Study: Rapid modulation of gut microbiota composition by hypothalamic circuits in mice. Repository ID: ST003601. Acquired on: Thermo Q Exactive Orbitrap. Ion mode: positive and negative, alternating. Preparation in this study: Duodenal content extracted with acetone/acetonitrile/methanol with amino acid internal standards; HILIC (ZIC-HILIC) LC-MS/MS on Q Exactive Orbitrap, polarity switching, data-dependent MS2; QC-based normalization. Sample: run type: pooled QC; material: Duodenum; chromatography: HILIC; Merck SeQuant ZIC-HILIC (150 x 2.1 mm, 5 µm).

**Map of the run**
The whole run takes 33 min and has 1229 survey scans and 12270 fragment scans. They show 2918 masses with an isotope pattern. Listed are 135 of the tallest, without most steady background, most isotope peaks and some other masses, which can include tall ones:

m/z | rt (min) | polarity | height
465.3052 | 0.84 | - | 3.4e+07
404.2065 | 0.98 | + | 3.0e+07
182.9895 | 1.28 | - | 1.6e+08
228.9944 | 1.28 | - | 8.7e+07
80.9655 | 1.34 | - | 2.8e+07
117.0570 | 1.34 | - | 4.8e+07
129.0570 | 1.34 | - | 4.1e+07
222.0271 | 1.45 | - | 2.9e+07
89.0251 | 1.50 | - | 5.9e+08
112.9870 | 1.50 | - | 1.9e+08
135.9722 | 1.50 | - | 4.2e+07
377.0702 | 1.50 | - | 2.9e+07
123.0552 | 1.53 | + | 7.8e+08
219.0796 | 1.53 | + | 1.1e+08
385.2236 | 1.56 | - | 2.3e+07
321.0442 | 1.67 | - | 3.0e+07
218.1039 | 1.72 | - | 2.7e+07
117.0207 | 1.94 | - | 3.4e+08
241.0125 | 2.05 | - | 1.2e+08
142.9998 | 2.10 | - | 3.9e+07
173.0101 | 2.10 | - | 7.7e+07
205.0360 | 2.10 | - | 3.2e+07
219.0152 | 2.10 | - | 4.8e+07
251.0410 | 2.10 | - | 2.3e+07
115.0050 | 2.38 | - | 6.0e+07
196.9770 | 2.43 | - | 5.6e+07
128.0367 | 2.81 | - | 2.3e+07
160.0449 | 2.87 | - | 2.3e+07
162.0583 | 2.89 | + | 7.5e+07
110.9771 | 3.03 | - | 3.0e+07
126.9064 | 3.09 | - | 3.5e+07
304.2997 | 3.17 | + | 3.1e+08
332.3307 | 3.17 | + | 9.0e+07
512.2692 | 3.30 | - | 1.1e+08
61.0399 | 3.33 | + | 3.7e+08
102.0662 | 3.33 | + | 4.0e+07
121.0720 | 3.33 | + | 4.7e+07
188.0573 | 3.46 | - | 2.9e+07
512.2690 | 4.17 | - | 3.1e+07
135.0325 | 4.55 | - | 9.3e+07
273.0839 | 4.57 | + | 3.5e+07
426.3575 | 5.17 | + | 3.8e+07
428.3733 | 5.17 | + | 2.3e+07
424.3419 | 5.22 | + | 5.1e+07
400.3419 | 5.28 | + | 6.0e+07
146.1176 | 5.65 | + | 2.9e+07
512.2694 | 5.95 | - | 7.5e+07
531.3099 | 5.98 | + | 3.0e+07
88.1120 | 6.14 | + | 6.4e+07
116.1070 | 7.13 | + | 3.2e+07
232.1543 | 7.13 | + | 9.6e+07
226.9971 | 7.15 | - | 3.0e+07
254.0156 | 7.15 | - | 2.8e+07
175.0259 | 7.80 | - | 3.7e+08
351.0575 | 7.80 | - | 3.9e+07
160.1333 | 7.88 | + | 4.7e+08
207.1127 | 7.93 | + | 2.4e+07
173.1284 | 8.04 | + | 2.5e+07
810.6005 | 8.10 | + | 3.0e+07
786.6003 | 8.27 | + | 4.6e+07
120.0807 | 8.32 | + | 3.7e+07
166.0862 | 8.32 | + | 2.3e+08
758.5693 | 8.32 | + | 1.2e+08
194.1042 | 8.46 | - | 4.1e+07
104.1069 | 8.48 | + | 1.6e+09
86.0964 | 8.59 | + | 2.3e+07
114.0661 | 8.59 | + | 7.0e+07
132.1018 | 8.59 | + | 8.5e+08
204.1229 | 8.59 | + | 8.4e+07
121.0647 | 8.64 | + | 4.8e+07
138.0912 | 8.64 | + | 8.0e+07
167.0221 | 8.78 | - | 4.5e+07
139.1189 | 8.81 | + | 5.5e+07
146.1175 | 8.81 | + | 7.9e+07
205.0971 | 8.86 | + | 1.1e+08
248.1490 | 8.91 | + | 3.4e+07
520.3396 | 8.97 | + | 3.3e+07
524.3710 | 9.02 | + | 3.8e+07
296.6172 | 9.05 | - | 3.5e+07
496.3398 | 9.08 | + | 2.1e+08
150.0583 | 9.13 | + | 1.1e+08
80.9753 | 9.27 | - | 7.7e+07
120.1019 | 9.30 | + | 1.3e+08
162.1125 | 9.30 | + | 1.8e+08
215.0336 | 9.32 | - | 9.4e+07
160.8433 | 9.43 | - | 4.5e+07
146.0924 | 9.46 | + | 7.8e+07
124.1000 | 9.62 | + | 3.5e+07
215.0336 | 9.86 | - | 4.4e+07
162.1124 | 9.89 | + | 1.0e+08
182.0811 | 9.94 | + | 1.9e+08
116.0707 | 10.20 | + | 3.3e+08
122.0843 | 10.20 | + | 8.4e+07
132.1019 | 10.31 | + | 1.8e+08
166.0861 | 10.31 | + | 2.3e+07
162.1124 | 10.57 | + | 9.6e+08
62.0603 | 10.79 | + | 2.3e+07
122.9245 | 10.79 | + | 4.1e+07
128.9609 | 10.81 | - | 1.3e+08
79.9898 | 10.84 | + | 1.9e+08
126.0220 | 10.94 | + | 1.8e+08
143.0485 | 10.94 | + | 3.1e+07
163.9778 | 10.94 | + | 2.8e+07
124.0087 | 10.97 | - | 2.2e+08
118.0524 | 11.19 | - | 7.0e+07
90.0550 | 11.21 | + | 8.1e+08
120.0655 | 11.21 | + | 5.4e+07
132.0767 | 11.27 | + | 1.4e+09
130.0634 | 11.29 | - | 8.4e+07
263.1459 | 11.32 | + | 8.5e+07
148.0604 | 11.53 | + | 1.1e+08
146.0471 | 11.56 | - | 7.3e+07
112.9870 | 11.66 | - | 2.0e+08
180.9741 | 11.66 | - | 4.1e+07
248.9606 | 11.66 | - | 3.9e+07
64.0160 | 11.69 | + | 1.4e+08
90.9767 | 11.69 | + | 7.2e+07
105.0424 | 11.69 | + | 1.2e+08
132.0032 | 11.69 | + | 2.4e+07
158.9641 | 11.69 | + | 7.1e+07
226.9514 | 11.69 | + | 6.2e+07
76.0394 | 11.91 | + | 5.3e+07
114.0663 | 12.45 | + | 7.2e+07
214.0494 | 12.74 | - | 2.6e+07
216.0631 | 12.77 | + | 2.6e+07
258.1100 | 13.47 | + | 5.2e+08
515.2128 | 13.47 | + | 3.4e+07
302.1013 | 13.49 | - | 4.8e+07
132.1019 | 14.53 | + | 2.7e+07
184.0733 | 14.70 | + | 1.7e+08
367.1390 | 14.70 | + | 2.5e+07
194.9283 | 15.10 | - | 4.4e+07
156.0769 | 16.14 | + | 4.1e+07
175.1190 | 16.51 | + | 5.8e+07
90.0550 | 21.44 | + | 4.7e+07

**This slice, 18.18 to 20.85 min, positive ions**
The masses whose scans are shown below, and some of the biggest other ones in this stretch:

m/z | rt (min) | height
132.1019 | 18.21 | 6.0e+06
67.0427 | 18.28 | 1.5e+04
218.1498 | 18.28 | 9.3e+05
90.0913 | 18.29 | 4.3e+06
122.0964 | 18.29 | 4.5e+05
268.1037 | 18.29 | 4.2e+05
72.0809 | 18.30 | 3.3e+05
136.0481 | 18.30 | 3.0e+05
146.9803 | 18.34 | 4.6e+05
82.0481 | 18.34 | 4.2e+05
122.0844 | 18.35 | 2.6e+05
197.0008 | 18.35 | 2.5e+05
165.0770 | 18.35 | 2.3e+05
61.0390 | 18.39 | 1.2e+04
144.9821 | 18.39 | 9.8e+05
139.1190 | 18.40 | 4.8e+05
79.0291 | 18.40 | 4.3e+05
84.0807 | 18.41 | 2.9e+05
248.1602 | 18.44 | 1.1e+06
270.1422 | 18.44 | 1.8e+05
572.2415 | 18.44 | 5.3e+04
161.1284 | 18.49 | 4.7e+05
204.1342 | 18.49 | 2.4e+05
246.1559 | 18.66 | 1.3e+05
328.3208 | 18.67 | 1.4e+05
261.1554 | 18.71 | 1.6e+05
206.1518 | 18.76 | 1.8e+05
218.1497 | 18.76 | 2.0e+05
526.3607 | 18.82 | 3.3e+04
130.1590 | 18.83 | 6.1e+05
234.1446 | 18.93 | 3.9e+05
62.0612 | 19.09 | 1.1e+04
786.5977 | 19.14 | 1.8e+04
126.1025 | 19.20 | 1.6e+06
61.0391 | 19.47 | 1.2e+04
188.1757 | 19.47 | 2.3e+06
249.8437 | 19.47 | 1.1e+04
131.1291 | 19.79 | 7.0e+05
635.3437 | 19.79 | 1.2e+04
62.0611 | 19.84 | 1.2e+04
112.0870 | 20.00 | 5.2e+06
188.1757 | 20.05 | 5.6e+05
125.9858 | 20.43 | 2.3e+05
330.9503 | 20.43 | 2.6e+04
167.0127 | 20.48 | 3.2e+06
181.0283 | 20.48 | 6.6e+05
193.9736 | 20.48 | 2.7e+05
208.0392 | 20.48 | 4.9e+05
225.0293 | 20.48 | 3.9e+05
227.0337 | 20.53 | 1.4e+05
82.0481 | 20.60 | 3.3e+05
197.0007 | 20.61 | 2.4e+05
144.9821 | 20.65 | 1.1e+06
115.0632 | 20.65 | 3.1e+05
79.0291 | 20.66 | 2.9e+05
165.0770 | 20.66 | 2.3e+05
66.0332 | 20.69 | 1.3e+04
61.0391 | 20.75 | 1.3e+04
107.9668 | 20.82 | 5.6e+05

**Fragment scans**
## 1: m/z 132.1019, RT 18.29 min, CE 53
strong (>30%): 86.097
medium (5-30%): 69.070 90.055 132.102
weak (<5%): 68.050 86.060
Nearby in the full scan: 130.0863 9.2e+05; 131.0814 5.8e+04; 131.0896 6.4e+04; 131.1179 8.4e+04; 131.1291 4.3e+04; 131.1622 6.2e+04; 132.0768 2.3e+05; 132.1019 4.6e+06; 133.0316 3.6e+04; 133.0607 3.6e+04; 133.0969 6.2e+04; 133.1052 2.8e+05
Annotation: Tentatively Isoleucine, CCC(C)C(N)C(=O)O or a related isomer (C6H13NO2, [M+H]+). Class: Carboxylic acids and derivatives.
Assigned peaks:
  69.070 C5H9+ (loss of CH5NO2)
  86.097 C5H12N+ (loss of CH2O2)
  90.055 C3H8NO2+ (loss of C3H6)
  132.102 precursor
Possible structures for C6H13NO2 [M+H]+ (probability):
  34% Isoleucine, CCC(C)C(N)C(=O)O
  9% Leucine, CC(C)CC(N)C(=O)O
  3% Norleucine, CCCCC(N)C(=O)O
  54% something else

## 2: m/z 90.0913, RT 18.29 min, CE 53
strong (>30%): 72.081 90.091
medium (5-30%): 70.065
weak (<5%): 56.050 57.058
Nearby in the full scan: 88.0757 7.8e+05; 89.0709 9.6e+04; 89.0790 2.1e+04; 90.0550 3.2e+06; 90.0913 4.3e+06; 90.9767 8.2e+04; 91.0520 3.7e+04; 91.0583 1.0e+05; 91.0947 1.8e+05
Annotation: Likely Dimethylethanolamine, CN(C)CCO (C4H11NO, [M+H]+). Class: Organonitrogen compounds.
Assigned peaks:
  72.081 C4H10N+ (loss of H2O)
  90.091 precursor
Possible structures for C4H11NO [M+H]+ (probability):
  77% Dimethylethanolamine, CN(C)CCO
  23% something else

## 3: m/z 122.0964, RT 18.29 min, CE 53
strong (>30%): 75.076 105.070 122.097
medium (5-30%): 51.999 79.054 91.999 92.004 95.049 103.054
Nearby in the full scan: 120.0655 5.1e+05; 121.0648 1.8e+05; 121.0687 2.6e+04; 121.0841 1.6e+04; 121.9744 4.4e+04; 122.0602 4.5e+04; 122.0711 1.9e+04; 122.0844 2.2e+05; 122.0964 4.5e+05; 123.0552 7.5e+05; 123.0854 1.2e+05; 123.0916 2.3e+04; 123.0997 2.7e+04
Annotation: The ion is C8H12N+.

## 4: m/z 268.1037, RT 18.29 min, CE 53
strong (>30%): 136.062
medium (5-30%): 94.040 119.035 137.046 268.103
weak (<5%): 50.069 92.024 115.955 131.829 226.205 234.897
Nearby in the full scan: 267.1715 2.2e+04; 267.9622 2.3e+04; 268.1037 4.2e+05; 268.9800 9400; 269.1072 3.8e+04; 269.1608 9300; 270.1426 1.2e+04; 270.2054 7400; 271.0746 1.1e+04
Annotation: Likely Adenosine, Nc1ncnc2c1ncn2C1OC(CO)C(O)C1O (C10H13N5O4, [M+H]+). Class: Purine nucleosides.
Assigned peaks:
  92.024 C4H2N3+
  94.040 C4H4N3+
  119.035 C5H3N4+
  136.062 C5H6N5+ protonated adenine
  137.046 C5H5N4O+
  268.103 precursor
Possible structures for C10H13N5O4 [M+H]+ (probability):
  84% Adenosine, Nc1ncnc2c1ncn2C1OC(CO)C(O)C1O
  16% something else

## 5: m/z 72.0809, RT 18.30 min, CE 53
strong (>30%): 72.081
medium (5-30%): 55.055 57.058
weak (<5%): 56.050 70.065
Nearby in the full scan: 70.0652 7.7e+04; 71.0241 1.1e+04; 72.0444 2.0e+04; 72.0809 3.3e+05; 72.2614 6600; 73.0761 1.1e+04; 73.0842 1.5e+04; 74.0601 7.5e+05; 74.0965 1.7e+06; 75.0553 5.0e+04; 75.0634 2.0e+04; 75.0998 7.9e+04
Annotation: The ion is C4H10N+.
Assigned peaks:
  55.055 C4H7+ (loss of NH3)
  56.050 C3H6N+ (loss of CH4)
  72.081 precursor

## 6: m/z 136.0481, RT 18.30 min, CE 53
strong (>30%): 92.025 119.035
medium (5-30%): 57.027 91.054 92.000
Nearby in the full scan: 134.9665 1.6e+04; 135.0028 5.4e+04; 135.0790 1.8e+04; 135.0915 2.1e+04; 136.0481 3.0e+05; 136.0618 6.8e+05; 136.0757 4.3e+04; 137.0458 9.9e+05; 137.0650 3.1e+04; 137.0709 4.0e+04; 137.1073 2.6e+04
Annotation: The ion is C4H7N3NaO+. Another ion of the same compound would help confirm this. The spectrum may be mixed.

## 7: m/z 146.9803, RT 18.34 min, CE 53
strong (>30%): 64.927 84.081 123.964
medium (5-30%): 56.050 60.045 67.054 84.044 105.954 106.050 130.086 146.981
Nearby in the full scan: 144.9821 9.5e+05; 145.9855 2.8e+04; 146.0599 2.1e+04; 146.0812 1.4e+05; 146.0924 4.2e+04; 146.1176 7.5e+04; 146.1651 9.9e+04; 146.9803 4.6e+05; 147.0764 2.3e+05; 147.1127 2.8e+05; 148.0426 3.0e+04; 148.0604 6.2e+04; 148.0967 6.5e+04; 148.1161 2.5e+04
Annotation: Likely inorganic or metal-containing ion. The spectrum may be mixed.

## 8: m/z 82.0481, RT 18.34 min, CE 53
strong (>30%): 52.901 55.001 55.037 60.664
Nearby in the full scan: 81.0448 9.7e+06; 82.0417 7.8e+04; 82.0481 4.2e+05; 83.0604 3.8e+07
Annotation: The ion is C4H5N2+. What was isolated is the M+1 isotope of that ion.

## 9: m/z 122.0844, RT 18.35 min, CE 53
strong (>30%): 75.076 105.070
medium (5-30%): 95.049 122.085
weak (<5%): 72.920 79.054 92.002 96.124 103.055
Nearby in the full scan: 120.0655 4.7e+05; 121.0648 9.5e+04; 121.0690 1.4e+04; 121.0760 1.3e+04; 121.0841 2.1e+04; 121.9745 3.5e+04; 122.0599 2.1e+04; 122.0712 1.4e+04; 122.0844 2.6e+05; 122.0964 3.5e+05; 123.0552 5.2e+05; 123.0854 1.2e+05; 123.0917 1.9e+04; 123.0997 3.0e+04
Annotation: Unknown. The spectrum may be mixed.

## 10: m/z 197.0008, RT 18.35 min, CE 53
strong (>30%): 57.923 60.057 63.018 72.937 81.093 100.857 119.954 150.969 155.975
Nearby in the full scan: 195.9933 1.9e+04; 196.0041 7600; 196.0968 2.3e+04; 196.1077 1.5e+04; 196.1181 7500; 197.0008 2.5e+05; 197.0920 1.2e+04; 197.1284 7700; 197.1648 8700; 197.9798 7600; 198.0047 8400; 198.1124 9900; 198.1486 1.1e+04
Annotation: Likely inorganic or metal-containing ion.

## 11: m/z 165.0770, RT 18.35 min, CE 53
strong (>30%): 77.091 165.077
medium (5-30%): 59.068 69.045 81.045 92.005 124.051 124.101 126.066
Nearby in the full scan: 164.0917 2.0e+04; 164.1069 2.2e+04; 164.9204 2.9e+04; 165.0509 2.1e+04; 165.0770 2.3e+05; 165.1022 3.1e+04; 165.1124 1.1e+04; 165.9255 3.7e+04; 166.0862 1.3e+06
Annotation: C7H9N4O+; most likely C7H8N4O as [M+H]+. No structure assigned.

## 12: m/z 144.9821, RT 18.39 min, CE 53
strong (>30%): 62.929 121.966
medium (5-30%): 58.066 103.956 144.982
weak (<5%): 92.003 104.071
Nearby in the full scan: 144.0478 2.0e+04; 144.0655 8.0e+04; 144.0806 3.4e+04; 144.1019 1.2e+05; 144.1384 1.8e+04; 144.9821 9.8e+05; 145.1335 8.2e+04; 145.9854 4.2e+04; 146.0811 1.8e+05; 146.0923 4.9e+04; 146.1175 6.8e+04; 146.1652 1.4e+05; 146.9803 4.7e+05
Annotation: Likely inorganic or metal-containing ion.

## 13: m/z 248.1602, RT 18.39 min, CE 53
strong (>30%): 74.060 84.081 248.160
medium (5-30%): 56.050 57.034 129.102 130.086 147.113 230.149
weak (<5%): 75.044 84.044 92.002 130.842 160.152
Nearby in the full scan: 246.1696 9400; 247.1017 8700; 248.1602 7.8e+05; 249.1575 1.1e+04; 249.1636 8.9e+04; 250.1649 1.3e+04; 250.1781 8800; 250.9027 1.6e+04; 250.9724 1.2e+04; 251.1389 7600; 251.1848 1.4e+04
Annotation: [M+H]+ of C10H21N3O4; probably Thr-Lys, CC(O)C(N)C(=O)NC(CCCCN)C(=O)O or a near isomer.
Assigned peaks:
  56.050 C3H6N+
  57.034 C3H5O+
  74.060 C3H8NO+
  84.081 C5H10N+
  129.102 C6H13N2O+
  130.086 C6H12NO2+
  147.113 C6H15N2O2+
  248.160 precursor

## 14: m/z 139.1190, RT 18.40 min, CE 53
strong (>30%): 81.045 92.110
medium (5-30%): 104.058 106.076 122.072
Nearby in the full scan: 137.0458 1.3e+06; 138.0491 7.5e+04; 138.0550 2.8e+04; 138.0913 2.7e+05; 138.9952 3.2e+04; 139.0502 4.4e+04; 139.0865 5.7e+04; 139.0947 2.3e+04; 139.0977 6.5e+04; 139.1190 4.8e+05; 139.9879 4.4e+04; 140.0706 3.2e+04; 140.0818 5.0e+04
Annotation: Not annotated.

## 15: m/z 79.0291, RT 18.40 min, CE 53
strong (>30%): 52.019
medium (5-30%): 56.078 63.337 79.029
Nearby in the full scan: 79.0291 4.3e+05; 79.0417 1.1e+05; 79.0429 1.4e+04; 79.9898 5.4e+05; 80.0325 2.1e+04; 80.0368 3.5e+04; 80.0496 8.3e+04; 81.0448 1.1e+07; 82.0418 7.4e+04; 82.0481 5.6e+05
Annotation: C4H3N2+; most likely C4H2N2 as [M+H]+. No structure assigned. A better scan would help confirm this.
Assigned peaks:
  52.019 C3H2N+ (loss of HCN)
  79.029 precursor
Possible structures for C4H2N2 [M+H]+ (probability):
  33% fumaronitrile, N#CC=CC#N
  67% something else

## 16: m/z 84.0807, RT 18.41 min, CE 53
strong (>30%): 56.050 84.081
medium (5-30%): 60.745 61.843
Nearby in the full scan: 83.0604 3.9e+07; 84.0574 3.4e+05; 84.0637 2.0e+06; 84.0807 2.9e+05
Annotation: The ion is C5H10N+. A better scan would help confirm this. The spectrum may be mixed.
Assigned peaks:
  56.050 C3H6N+ (loss of C2H4)
  84.081 precursor
Possible structures for C5H9N [M+H]+ (probability):
  14% Pentanenitrile, CCCCC#N
  5% 2-Methylbutyronitrile, CCC(C)C#N
  81% something else

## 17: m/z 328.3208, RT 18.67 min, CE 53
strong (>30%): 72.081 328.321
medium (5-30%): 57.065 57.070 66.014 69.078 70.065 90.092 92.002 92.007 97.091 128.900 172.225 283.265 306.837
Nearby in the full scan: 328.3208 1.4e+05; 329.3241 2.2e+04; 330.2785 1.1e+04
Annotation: Ion formula probably C20H42NO2+. This spectrum alone may not be enough to confirm it.
Assigned peaks:
  57.070 C4H9+
  70.065 C4H8N+
  72.081 C4H10N+
  90.092 C4H12NO+
  328.321 precursor
Possible structures for C20H41NO2 [M+H]+ (probability):
  13% 1-(dimethylamino)ethyl hexadecanoate, CCCCCCCCCCCCCCCC(=O)OC(C)N(C)C
  10% 2-(dimethylamino)ethyl hexadecanoate, CCCCCCCCCCCCCCCC(=O)OCCN(C)C
  77% something else

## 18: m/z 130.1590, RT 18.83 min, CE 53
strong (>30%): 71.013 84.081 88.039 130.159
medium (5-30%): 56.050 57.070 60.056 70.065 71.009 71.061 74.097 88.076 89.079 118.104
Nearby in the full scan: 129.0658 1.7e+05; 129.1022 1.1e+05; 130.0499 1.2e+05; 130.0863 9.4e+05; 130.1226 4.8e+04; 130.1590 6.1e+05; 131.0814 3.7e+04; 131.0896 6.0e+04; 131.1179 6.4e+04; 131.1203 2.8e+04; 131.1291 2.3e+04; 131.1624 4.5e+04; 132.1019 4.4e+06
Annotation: Ion formula probably C8H20N+. Some main peaks are unassigned, so the spectrum may be mixed. The spectrum may be mixed.

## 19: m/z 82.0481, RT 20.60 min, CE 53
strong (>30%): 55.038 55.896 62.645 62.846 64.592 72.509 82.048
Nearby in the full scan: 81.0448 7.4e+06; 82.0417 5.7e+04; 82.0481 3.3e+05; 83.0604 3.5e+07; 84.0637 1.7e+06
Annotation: The ion is C4H5N2+. What was isolated is the M+1 isotope of that ion.

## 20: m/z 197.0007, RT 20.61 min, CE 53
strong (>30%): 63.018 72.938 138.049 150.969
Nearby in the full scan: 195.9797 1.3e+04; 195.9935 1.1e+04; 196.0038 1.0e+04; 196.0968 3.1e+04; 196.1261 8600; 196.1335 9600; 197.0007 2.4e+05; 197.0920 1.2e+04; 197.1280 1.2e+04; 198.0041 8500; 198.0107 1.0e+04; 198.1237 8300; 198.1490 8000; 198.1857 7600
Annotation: Likely inorganic or metal-containing ion. A better scan would help confirm this.

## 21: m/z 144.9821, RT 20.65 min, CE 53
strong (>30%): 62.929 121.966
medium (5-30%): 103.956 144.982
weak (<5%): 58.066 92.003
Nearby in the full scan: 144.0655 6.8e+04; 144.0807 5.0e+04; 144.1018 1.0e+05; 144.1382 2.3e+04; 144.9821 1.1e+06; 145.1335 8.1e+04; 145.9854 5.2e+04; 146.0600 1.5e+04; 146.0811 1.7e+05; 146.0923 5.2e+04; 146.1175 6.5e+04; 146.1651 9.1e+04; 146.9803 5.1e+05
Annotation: Likely inorganic or metal-containing ion.

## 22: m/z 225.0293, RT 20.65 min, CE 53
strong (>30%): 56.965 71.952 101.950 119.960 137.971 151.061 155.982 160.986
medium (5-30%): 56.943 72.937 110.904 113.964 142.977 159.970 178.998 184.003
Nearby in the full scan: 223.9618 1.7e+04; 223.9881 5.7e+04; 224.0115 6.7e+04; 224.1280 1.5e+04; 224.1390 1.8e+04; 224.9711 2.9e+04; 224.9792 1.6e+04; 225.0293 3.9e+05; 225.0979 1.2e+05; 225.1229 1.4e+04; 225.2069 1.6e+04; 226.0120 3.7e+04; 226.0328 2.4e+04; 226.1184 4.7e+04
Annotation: Likely inorganic or metal-containing ion.

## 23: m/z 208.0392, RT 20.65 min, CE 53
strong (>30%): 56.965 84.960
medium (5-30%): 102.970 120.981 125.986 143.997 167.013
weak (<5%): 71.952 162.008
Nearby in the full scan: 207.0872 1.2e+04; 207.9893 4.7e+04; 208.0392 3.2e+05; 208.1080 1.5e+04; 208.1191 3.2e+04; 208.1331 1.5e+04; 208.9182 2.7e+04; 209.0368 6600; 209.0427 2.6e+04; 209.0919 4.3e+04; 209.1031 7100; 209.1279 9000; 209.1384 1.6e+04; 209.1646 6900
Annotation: Likely inorganic or metal-containing ion.

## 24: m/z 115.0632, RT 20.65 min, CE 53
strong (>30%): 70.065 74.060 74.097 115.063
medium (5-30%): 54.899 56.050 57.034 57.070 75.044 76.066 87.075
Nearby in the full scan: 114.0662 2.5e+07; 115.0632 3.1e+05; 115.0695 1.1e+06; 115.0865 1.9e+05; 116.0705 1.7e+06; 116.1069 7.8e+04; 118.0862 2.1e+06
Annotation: By mass alone: 75.044 C3H7O2+, 74.060 C3H8NO+, 70.065 C4H8N+, 57.070 C4H9+, 57.034 C3H5O+, 56.050 C3H6N+. Often a marker: 70.065 (proline immonium); isomers are possible. The spectrum may be mixed.

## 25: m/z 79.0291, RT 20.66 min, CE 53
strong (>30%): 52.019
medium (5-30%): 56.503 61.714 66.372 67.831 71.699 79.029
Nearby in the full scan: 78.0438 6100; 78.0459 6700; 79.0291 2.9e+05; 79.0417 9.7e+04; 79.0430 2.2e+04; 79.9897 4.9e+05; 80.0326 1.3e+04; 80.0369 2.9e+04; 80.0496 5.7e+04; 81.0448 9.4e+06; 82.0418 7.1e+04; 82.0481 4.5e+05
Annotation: C4H3N2+; most likely C4H2N2 as [M+H]+. No structure assigned. A better scan would help confirm this.
Assigned peaks:
  52.019 C3H2N+ (loss of HCN)
  79.029 precursor
Possible structures for C4H2N2 [M+H]+ (probability):
  33% fumaronitrile, N#CC=CC#N
  67% something else

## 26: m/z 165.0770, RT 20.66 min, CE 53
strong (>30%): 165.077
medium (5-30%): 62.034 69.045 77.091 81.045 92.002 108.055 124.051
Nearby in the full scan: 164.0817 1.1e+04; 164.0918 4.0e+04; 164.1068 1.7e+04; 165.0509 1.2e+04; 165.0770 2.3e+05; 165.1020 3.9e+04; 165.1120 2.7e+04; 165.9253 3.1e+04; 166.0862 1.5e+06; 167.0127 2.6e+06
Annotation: The ion is C7H9N4O+.
Assigned peaks:
  69.045 C3H5N2+ (loss of C4H4N2O)
  81.045 C4H5N2+ (loss of C3H4N2O)
  108.055 C5H6N3+ (loss of C2H3NO)
  124.051 C5H6N3O+ (loss of C2H3N)
  165.077 precursor

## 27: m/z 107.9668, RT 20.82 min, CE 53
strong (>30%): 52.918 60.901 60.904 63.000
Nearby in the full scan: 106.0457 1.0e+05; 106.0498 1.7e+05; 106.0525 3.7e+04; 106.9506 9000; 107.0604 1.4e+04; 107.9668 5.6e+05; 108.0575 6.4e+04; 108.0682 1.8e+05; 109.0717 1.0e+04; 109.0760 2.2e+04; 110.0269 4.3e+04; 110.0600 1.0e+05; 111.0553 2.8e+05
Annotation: Likely inorganic or metal-containing ion.

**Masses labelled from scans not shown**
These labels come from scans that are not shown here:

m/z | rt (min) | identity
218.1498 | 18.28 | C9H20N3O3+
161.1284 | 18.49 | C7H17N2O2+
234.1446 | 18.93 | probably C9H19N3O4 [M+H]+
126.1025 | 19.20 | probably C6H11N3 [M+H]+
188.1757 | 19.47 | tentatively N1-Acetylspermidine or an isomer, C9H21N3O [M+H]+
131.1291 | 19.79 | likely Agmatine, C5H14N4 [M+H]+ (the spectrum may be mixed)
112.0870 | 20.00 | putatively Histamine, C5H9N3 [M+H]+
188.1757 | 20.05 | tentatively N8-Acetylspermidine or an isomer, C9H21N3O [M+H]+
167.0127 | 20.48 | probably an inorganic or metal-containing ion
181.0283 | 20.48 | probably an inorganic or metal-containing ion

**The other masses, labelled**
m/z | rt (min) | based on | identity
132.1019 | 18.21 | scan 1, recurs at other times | tentatively Isoleucine or an isomer, C6H13NO2 [M+H]+ (perhaps background, or a peak's tail)
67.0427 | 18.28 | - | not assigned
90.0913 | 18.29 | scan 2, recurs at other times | likely Dimethylethanolamine, C4H11NO [M+H]+ (perhaps background, or a peak's tail)
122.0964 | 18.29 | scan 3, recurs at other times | probably C8H12N+ (perhaps background, or a peak's tail)
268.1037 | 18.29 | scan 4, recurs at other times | likely Adenosine, C10H13N5O4 [M+H]+ (perhaps background, or a peak's tail)
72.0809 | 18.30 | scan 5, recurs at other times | C4H10N+ (perhaps background, or a peak's tail)
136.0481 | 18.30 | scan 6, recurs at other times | probably C4H7N3NaO+ (the spectrum may be mixed) (perhaps background, or a peak's tail)
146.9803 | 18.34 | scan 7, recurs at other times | probably an inorganic or metal-containing ion (perhaps background, or a peak's tail)
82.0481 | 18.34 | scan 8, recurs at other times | perhaps an isotope peak of C4H5N2+ (perhaps background, or a peak's tail)
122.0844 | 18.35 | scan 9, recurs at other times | not assigned (perhaps background, or a peak's tail)
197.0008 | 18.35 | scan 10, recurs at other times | probably an inorganic or metal-containing ion (perhaps background, or a peak's tail)
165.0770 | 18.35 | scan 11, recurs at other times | probably C7H8N4O [M+H]+ (perhaps background, or a peak's tail)
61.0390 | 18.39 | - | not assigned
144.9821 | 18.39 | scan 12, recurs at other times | probably an inorganic or metal-containing ion (perhaps background, or a peak's tail)
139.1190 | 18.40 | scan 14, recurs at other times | not assigned (perhaps background, or a peak's tail)
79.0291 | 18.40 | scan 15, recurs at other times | probably C4H2N2 [M+H]+ (perhaps background, or a peak's tail)
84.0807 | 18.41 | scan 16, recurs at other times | probably C5H10N+ (the spectrum may be mixed) (perhaps background, or a peak's tail)
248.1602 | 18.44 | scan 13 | likely Thr-Lys or an isomer, C10H21N3O4 [M+H]+
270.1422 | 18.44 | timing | probably [M+Na]+ of the molecule that gives 248.1602 (likely Thr-Lys or an isomer)
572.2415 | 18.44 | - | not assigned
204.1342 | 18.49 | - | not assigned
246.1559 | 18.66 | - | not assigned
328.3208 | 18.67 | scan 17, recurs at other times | tentatively C20H42NO2+ (perhaps background, or a peak's tail)
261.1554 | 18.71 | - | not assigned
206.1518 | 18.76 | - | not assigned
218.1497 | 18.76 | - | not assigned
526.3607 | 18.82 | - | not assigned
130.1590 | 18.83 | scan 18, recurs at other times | tentatively C8H20N+ (the spectrum may be mixed) (perhaps background, or a peak's tail)
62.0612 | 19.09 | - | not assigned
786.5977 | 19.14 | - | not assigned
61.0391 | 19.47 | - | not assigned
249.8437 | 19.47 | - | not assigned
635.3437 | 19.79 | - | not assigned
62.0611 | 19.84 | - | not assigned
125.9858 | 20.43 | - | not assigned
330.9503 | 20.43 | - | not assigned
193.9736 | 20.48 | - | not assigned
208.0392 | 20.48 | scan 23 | probably an inorganic or metal-containing ion
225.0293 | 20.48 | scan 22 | probably an inorganic or metal-containing ion
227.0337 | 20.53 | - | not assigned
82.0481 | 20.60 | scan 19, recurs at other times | perhaps an isotope peak of C4H5N2+ (perhaps background, or a peak's tail)
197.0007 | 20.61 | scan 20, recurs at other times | probably an inorganic or metal-containing ion (perhaps background, or a peak's tail)
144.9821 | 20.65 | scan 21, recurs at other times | probably an inorganic or metal-containing ion (perhaps background, or a peak's tail)
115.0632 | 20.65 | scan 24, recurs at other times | not assigned (perhaps background, or a peak's tail)
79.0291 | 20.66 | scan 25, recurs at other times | probably C4H2N2 [M+H]+ (perhaps background, or a peak's tail)
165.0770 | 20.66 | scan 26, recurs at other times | C7H9N4O+ (perhaps background, or a peak's tail)
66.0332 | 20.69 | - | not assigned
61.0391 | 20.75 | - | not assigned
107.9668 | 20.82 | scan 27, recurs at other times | probably an inorganic or metal-containing ion (perhaps background, or a peak's tail)

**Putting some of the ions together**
- At 18.44 min, 2 masses probably come from one molecule, likely Thr-Lys or an isomer (C10H21N3O4): 248.1602 [M+H]+ and 270.1422 [M+Na]+.